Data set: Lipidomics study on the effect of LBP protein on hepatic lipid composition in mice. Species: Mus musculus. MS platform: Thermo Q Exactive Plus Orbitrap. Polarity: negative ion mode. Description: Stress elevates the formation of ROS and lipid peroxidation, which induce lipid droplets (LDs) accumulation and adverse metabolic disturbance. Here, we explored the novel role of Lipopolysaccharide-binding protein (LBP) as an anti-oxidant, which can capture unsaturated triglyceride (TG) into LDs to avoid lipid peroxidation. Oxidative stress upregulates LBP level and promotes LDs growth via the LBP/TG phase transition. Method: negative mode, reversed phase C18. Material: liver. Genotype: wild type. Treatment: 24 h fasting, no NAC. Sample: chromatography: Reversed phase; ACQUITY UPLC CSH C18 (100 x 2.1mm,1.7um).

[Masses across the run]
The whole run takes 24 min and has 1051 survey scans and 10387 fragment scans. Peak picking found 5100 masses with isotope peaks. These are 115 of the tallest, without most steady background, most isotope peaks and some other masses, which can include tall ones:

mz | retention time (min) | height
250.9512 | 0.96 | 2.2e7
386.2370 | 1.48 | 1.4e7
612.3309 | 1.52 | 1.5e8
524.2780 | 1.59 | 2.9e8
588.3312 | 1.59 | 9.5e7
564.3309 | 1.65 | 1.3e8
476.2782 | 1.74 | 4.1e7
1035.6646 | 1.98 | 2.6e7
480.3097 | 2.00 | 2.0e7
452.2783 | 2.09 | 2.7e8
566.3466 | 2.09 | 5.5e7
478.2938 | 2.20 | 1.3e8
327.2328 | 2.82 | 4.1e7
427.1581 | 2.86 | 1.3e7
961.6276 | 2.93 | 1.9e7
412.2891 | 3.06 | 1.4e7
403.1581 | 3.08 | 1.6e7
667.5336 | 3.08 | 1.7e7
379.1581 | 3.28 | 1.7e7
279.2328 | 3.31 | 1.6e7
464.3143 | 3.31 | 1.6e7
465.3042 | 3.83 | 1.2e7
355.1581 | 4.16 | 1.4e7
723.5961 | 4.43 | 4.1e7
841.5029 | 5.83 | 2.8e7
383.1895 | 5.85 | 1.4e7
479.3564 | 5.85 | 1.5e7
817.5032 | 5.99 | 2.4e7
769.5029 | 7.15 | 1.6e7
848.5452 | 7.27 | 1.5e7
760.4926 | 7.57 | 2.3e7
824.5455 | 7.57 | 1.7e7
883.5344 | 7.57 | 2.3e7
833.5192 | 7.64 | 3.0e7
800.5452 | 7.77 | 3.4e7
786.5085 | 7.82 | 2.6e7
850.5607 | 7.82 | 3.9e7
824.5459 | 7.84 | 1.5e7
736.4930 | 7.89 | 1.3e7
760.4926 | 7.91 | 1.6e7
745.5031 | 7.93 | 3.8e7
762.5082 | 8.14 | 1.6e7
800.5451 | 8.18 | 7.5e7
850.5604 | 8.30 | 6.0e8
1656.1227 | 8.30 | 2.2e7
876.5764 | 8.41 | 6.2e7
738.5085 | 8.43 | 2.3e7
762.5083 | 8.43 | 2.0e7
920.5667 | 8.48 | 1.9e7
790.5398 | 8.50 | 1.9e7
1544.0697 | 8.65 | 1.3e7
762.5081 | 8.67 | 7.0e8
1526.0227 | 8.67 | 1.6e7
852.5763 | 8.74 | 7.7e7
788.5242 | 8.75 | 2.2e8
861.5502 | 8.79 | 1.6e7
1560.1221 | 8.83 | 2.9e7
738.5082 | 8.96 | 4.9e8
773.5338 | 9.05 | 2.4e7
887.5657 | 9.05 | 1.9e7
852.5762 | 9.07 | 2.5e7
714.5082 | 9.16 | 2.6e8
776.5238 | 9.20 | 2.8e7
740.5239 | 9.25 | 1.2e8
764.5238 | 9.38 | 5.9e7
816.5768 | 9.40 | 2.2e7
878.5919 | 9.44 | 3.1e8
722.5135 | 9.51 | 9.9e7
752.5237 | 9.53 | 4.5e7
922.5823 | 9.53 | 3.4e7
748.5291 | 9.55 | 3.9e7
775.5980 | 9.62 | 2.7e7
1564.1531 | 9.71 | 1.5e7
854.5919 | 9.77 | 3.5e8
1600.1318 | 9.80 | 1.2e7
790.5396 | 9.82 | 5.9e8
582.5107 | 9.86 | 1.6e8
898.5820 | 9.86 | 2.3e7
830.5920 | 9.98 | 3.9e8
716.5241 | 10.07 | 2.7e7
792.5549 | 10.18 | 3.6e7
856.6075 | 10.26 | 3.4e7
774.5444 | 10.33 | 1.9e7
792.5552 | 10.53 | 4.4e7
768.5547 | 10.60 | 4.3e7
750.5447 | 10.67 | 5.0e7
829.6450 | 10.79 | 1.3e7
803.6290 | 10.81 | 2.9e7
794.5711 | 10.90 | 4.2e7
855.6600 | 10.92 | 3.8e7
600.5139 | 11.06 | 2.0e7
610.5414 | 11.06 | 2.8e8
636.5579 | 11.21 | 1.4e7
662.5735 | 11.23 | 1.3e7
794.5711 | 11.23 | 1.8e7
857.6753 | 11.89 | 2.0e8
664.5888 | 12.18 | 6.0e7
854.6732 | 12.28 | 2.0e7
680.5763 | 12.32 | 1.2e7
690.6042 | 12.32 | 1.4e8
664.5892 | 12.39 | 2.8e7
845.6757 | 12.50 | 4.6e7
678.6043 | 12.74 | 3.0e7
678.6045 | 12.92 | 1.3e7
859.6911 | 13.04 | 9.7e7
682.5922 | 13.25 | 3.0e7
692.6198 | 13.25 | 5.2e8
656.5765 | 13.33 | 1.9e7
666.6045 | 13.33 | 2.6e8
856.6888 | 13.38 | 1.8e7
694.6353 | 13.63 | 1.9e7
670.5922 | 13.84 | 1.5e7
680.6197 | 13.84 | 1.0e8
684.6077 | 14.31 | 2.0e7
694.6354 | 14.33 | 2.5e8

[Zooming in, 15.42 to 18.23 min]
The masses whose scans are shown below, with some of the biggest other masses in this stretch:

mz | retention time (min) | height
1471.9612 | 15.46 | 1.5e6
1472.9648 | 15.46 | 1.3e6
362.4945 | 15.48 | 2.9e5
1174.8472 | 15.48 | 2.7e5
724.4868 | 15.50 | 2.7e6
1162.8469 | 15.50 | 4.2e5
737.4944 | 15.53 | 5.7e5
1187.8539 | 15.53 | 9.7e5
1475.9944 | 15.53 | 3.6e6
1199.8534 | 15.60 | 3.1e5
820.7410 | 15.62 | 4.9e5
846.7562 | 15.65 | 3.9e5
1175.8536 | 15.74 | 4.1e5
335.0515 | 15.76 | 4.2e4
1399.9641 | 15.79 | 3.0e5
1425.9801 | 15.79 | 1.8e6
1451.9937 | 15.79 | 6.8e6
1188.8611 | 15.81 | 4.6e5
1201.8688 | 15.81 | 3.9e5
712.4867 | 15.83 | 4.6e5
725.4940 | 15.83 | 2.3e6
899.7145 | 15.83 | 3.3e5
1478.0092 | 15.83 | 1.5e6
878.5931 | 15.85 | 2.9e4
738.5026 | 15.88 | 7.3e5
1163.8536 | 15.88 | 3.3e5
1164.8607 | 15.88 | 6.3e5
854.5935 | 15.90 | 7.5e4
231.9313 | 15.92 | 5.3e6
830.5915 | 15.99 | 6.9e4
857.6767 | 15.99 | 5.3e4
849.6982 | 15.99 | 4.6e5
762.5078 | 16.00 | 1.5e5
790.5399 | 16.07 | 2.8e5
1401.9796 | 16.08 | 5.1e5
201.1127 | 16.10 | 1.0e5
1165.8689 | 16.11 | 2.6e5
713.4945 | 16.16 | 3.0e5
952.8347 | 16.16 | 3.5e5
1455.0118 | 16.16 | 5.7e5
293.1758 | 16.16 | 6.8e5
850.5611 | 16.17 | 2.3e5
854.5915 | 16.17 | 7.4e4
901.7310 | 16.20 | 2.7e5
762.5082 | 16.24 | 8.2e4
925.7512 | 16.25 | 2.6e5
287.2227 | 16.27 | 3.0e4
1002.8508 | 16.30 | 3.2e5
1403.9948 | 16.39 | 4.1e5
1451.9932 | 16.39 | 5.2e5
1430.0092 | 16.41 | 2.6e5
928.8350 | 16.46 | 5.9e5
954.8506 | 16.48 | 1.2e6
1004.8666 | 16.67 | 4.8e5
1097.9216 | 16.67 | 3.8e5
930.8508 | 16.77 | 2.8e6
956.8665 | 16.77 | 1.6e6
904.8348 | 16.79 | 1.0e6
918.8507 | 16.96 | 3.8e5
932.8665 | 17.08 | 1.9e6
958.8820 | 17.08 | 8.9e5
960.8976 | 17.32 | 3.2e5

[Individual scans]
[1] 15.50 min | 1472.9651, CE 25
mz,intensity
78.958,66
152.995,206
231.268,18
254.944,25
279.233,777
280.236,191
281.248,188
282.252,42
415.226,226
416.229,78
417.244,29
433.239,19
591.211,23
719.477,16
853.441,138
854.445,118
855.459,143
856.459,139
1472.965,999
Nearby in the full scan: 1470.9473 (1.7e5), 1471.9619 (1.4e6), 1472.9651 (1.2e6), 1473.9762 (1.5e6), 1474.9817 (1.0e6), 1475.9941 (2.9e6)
Best ion formula, uncertain: C83H141O17P2-. What was isolated is the M+1 isotope of that ion. (p = 0.51)

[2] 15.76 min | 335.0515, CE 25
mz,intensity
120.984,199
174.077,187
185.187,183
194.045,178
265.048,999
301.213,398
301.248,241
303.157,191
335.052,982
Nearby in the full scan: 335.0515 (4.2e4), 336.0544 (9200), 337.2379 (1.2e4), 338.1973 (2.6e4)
[M-H]- of C15H10F6O2; best candidate, uncertain: Bisphenol AF, Oc1ccc(C(c2ccc(O)cc2)(C(F)(F)F)C(F)(F)F)cc1.

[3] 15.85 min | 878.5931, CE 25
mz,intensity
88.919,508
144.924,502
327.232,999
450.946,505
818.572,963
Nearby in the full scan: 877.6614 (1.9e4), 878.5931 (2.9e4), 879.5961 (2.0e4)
Ion formula C49H85NO10P-; adduct and structure open. (p = 0.92). Likely class: Glycerophospholipids.
Peaks: 818.572 C47H81NO8P- (C2H4O2 lost) | 327.232 C22H31O2-

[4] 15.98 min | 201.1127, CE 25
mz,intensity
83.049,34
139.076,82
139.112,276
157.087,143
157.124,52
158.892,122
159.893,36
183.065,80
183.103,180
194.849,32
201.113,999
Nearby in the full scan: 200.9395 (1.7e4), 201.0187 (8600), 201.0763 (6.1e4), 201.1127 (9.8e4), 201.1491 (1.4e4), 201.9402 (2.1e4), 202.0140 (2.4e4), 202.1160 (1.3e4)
Ion formula C10H17O4-; adduct and structure open. (p = 0.92). Likely class: Fatty Acyls.
Peaks: 201.113 C10H17O4- precursor | 183.103 C10H15O3- (H2O lost) | 157.124 C9H17O2- (CO2 lost) | 157.087 C8H13O3- (C2H4O lost) | 139.112 C9H15O- (CH2O3 lost) | 139.076 C8H11O2- (C2H6O2 lost)

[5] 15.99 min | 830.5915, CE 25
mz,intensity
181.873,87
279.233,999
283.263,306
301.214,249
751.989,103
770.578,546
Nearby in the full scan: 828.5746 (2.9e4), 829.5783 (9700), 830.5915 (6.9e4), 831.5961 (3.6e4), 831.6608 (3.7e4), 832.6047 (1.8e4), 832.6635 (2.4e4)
Likely formula C44H84NO8P ([M+HCOO]-, ion C45H85NO10P-). (p = 0.97). Likely class: Glycerophospholipids.
Peaks: 283.263 C18H35O2- | 279.233 C18H31O2-

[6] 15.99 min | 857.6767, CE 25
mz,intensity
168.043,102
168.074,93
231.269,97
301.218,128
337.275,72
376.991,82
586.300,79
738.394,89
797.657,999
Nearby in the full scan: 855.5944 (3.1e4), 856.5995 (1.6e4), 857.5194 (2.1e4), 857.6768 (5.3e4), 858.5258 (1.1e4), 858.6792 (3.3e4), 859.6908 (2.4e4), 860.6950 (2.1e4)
[M+HCOO]- of SM 42:2;O2, C47H93N2O6P (rule-based lipid annotation).
Peaks: 337.275 C21H37O3- | 301.218 C20H29O2- | 168.043 C4H11NO4P-

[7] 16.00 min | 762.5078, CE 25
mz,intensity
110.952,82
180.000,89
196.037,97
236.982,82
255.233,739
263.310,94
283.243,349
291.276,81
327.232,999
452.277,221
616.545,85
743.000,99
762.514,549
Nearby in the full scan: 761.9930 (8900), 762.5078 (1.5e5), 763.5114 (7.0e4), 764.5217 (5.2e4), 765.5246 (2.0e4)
[M-H]- of PE 16:0_22:6, C43H74NO8P (rule-based lipid annotation).
Peaks: 762.514 C43H73NO8P- precursor | 452.277 C21H43NO7P- | 327.232 C22H31O2- | 283.243 C21H31- | 255.233 C16H31O2- | 196.037 C5H11NO5P-

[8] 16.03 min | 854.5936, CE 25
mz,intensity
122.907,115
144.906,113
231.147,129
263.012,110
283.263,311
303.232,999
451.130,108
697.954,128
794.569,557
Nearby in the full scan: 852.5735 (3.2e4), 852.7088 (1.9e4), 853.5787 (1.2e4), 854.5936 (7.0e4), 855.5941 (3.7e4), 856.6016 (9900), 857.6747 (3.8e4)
[M+HCOO]- of PC 18:0_20:4, C46H84NO8P (rule-based lipid annotation).
Peaks: 794.569 C45H81NO8P- (C2H4O2 lost) | 303.232 C20H31O2- | 283.263 C18H35O2- | 263.012 C12H8O5P-

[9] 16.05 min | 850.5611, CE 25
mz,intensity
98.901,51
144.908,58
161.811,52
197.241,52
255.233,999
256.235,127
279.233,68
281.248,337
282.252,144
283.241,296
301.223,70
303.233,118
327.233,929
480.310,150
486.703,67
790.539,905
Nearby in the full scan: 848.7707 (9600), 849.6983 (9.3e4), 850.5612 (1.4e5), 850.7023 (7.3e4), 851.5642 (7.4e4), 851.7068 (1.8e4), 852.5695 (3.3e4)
Lipid: PC 16:0_22:6 (C46H80NO8P, [M+HCOO]-).
Peaks: 790.539 C45H77NO8P- (C2H4O2 lost) | 480.310 C23H47NO7P- | 327.233 C22H31O2- | 303.233 C20H31O2- | 281.248 C18H33O2- | 279.233 C18H31O2- | 255.233 C16H31O2-

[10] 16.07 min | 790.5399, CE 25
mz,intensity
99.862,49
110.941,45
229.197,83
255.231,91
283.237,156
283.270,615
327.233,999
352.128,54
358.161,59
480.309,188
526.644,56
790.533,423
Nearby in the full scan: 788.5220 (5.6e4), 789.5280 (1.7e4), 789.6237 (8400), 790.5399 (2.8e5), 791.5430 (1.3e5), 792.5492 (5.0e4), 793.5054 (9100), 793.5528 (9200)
Likely formula C45H78NO8P ([M-H]-, ion C45H77NO8P-). (p = 0.98). Likely class: Glycerophospholipids.
Peaks: 790.533 C45H77NO8P- precursor | 480.309 C23H47NO7P- | 327.233 C22H31O2-

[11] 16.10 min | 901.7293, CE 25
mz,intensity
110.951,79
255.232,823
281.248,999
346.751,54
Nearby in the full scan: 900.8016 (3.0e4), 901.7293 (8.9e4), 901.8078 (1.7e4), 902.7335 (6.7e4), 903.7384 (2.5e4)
Ion formula C59H97O6-; adduct and structure open. (p = 0.95).
Peaks: 281.248 C18H33O2- | 255.232 C16H31O2-

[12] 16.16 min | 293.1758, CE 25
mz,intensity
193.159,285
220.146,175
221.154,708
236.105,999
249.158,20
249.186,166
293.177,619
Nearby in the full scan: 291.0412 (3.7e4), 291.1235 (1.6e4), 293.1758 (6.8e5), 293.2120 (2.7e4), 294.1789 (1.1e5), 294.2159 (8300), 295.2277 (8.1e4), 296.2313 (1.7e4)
Level 4: C17H25O4-.
Peaks: 293.177 C17H25O4- precursor | 249.186 C16H25O2- (CO2 lost) | 236.105 C13H16O4-• | 221.154 C14H21O2- (C3H4O2 lost) | 220.146 C14H20O2-• | 193.159 C13H21O-

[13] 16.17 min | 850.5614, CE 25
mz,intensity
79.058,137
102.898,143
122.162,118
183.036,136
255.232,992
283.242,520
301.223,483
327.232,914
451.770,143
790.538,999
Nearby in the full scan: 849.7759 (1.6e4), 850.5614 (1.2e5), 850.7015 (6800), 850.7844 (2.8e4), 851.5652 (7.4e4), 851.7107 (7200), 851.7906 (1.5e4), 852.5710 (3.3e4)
phosphatidylcholine; PC 16:0_22:6; C46H80NO8P; [M+HCOO]-.
Peaks: 790.538 C45H77NO8P- (C2H4O2 lost) | 327.232 C22H31O2- | 283.242 C21H31- | 255.232 C16H31O2-

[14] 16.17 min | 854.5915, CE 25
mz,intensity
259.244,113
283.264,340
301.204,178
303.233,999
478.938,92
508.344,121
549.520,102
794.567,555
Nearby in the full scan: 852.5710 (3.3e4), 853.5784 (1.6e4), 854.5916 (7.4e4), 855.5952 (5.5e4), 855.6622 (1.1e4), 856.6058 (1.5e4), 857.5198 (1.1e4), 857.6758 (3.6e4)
Level 3: PC 18:0_20:4 | C46H84NO8P | [M+HCOO]-.
Peaks: 303.233 C20H31O2- | 301.204 C19H27NO2-• | 283.264 C18H35O2-

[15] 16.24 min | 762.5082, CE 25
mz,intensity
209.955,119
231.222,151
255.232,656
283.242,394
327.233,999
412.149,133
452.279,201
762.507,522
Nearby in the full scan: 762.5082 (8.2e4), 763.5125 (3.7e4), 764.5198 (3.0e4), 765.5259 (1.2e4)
Likely formula C43H74NO8P ([M-H]-, ion C43H73NO8P-). (p = 0.99). Likely class: Glycerophospholipids.
Peaks: 762.507 C43H73NO8P- precursor | 327.233 C22H31O2- | 255.232 C16H31O2-

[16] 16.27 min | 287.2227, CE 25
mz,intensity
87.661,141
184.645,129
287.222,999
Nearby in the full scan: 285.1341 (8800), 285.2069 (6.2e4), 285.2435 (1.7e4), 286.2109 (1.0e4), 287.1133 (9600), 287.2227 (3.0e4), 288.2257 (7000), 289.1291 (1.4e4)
Best ion formula, uncertain: C16H31O4-. Another ion of the same compound would help confirm this.

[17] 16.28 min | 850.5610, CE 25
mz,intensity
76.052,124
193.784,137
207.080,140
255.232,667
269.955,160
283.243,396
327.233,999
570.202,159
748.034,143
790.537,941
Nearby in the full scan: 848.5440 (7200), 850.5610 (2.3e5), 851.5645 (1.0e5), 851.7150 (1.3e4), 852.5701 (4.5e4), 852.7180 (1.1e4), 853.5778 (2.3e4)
Lipid: PC 16:0_22:6 (C46H80NO8P, [M+HCOO]-). Double-bond positions are not determined.
Peaks: 790.537 C45H77NO8P- (C2H4O2 lost) | 327.233 C22H31O2- | 283.243 C21H31- | 255.232 C16H31O2- | 207.080 C8H16O4P-

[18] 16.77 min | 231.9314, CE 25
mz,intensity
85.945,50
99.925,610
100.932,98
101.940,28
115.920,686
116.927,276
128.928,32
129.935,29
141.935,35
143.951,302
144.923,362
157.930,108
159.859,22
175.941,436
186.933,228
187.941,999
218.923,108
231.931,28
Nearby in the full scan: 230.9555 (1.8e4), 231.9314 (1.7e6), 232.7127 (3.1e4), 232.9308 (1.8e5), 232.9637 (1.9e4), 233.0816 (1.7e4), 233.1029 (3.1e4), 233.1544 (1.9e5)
Likely inorganic or metal-containing ion. (p = 0.80)

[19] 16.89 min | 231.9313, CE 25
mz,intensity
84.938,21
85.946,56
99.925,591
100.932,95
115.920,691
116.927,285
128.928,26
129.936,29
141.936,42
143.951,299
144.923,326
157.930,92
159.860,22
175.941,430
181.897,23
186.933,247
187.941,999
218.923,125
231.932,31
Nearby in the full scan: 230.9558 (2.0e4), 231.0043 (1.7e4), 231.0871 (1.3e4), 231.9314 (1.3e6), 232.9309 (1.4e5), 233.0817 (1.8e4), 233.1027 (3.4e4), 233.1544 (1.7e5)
Likely inorganic or metal-containing ion. (p = 0.80)

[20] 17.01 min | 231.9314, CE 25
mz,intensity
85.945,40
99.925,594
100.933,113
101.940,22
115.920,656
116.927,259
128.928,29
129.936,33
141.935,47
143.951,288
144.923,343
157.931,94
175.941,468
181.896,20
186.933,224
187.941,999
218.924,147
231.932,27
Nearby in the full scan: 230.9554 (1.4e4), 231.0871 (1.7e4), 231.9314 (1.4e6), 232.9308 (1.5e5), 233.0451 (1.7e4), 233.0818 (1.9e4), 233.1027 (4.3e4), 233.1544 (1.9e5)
Likely inorganic or metal-containing ion. (p = 0.80)

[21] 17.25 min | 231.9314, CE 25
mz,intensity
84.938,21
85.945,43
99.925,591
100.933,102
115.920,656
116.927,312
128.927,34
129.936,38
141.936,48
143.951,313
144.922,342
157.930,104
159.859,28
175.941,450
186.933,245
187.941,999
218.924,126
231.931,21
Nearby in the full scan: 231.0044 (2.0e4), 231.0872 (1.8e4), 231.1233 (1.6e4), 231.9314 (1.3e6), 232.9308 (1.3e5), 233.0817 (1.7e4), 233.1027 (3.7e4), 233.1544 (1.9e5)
Likely inorganic or metal-containing ion. (p = 0.80)

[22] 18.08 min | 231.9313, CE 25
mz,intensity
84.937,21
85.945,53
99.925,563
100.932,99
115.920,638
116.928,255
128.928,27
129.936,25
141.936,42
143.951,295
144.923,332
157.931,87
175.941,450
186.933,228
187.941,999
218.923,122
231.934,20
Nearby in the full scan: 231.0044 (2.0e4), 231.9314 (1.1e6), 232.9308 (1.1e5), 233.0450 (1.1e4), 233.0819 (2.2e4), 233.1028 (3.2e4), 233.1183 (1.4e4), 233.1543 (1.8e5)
Likely inorganic or metal-containing ion. (p = 0.80)

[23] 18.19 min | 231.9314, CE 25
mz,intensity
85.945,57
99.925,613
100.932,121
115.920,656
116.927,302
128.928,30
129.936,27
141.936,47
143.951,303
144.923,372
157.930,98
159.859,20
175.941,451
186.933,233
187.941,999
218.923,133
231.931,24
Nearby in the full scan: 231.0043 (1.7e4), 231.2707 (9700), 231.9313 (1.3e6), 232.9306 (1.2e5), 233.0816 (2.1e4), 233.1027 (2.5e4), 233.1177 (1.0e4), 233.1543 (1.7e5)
Likely inorganic or metal-containing ion. (p = 0.80)

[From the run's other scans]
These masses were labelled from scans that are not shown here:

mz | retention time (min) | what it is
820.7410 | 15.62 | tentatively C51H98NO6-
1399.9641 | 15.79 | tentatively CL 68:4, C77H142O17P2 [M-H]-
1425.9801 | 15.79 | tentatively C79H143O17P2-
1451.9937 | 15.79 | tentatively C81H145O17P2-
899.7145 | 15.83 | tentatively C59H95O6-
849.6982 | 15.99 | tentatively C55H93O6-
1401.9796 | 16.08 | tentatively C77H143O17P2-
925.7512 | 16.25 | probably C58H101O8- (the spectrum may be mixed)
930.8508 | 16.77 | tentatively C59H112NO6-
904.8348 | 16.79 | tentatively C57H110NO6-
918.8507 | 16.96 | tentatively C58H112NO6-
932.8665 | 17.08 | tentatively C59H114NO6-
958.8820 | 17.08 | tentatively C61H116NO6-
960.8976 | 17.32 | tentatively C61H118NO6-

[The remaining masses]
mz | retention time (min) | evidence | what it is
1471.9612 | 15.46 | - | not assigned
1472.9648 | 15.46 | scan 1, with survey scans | probably an isotope peak of 1471.9612
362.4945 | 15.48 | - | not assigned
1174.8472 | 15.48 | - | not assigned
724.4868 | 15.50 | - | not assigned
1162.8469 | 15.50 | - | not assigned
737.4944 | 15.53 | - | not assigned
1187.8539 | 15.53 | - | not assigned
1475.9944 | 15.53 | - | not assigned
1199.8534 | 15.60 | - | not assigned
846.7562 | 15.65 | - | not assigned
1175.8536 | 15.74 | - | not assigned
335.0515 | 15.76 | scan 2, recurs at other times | tentatively Bisphenol AF, C15H10F6O2 [M-H]-, usually a lab contaminant (perhaps background, or a peak's tail)
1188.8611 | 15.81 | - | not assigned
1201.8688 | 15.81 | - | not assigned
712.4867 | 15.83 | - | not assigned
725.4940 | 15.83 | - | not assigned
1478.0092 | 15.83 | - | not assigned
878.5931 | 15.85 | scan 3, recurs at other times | C49H85NO10P- (perhaps background, or a peak's tail)
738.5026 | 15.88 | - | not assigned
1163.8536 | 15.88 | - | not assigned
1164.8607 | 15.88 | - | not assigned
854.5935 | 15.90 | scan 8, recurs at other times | PC 18:0_20:4, C46H84NO8P [M+HCOO]- (perhaps background, or a peak's tail)
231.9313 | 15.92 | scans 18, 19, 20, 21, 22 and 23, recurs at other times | probably an inorganic or metal-containing ion (perhaps background, or a peak's tail)
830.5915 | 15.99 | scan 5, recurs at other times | probably C44H84NO8P [M+HCOO]- (perhaps background, or a peak's tail)
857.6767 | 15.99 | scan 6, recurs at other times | SM 42:2;O2, C47H93N2O6P [M+HCOO]- (perhaps background, or a peak's tail)
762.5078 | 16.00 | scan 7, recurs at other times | PE 16:0_22:6, C43H74NO8P [M-H]- (perhaps background, or a peak's tail)
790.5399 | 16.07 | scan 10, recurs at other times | probably C45H78NO8P [M-H]- (perhaps background, or a peak's tail)
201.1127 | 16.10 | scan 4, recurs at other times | C10H17O4- (perhaps background, or a peak's tail)
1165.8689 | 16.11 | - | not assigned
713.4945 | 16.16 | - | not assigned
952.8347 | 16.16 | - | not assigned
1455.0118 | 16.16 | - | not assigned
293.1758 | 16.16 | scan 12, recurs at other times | C17H25O4- (perhaps background, or a peak's tail)
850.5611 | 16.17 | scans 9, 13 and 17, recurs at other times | PC 16:0_22:6, C46H80NO8P [M+HCOO]- (perhaps background, or a peak's tail)
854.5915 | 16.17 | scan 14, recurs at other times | PC 18:0_20:4, C46H84NO8P [M+HCOO]- (perhaps background, or a peak's tail)
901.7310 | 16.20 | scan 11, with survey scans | probably an isotope peak of 899.7356, and not the ion that its scan alone suggests
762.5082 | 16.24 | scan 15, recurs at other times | probably C43H74NO8P [M-H]- (perhaps background, or a peak's tail)
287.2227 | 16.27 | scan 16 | tentatively C16H31O4-
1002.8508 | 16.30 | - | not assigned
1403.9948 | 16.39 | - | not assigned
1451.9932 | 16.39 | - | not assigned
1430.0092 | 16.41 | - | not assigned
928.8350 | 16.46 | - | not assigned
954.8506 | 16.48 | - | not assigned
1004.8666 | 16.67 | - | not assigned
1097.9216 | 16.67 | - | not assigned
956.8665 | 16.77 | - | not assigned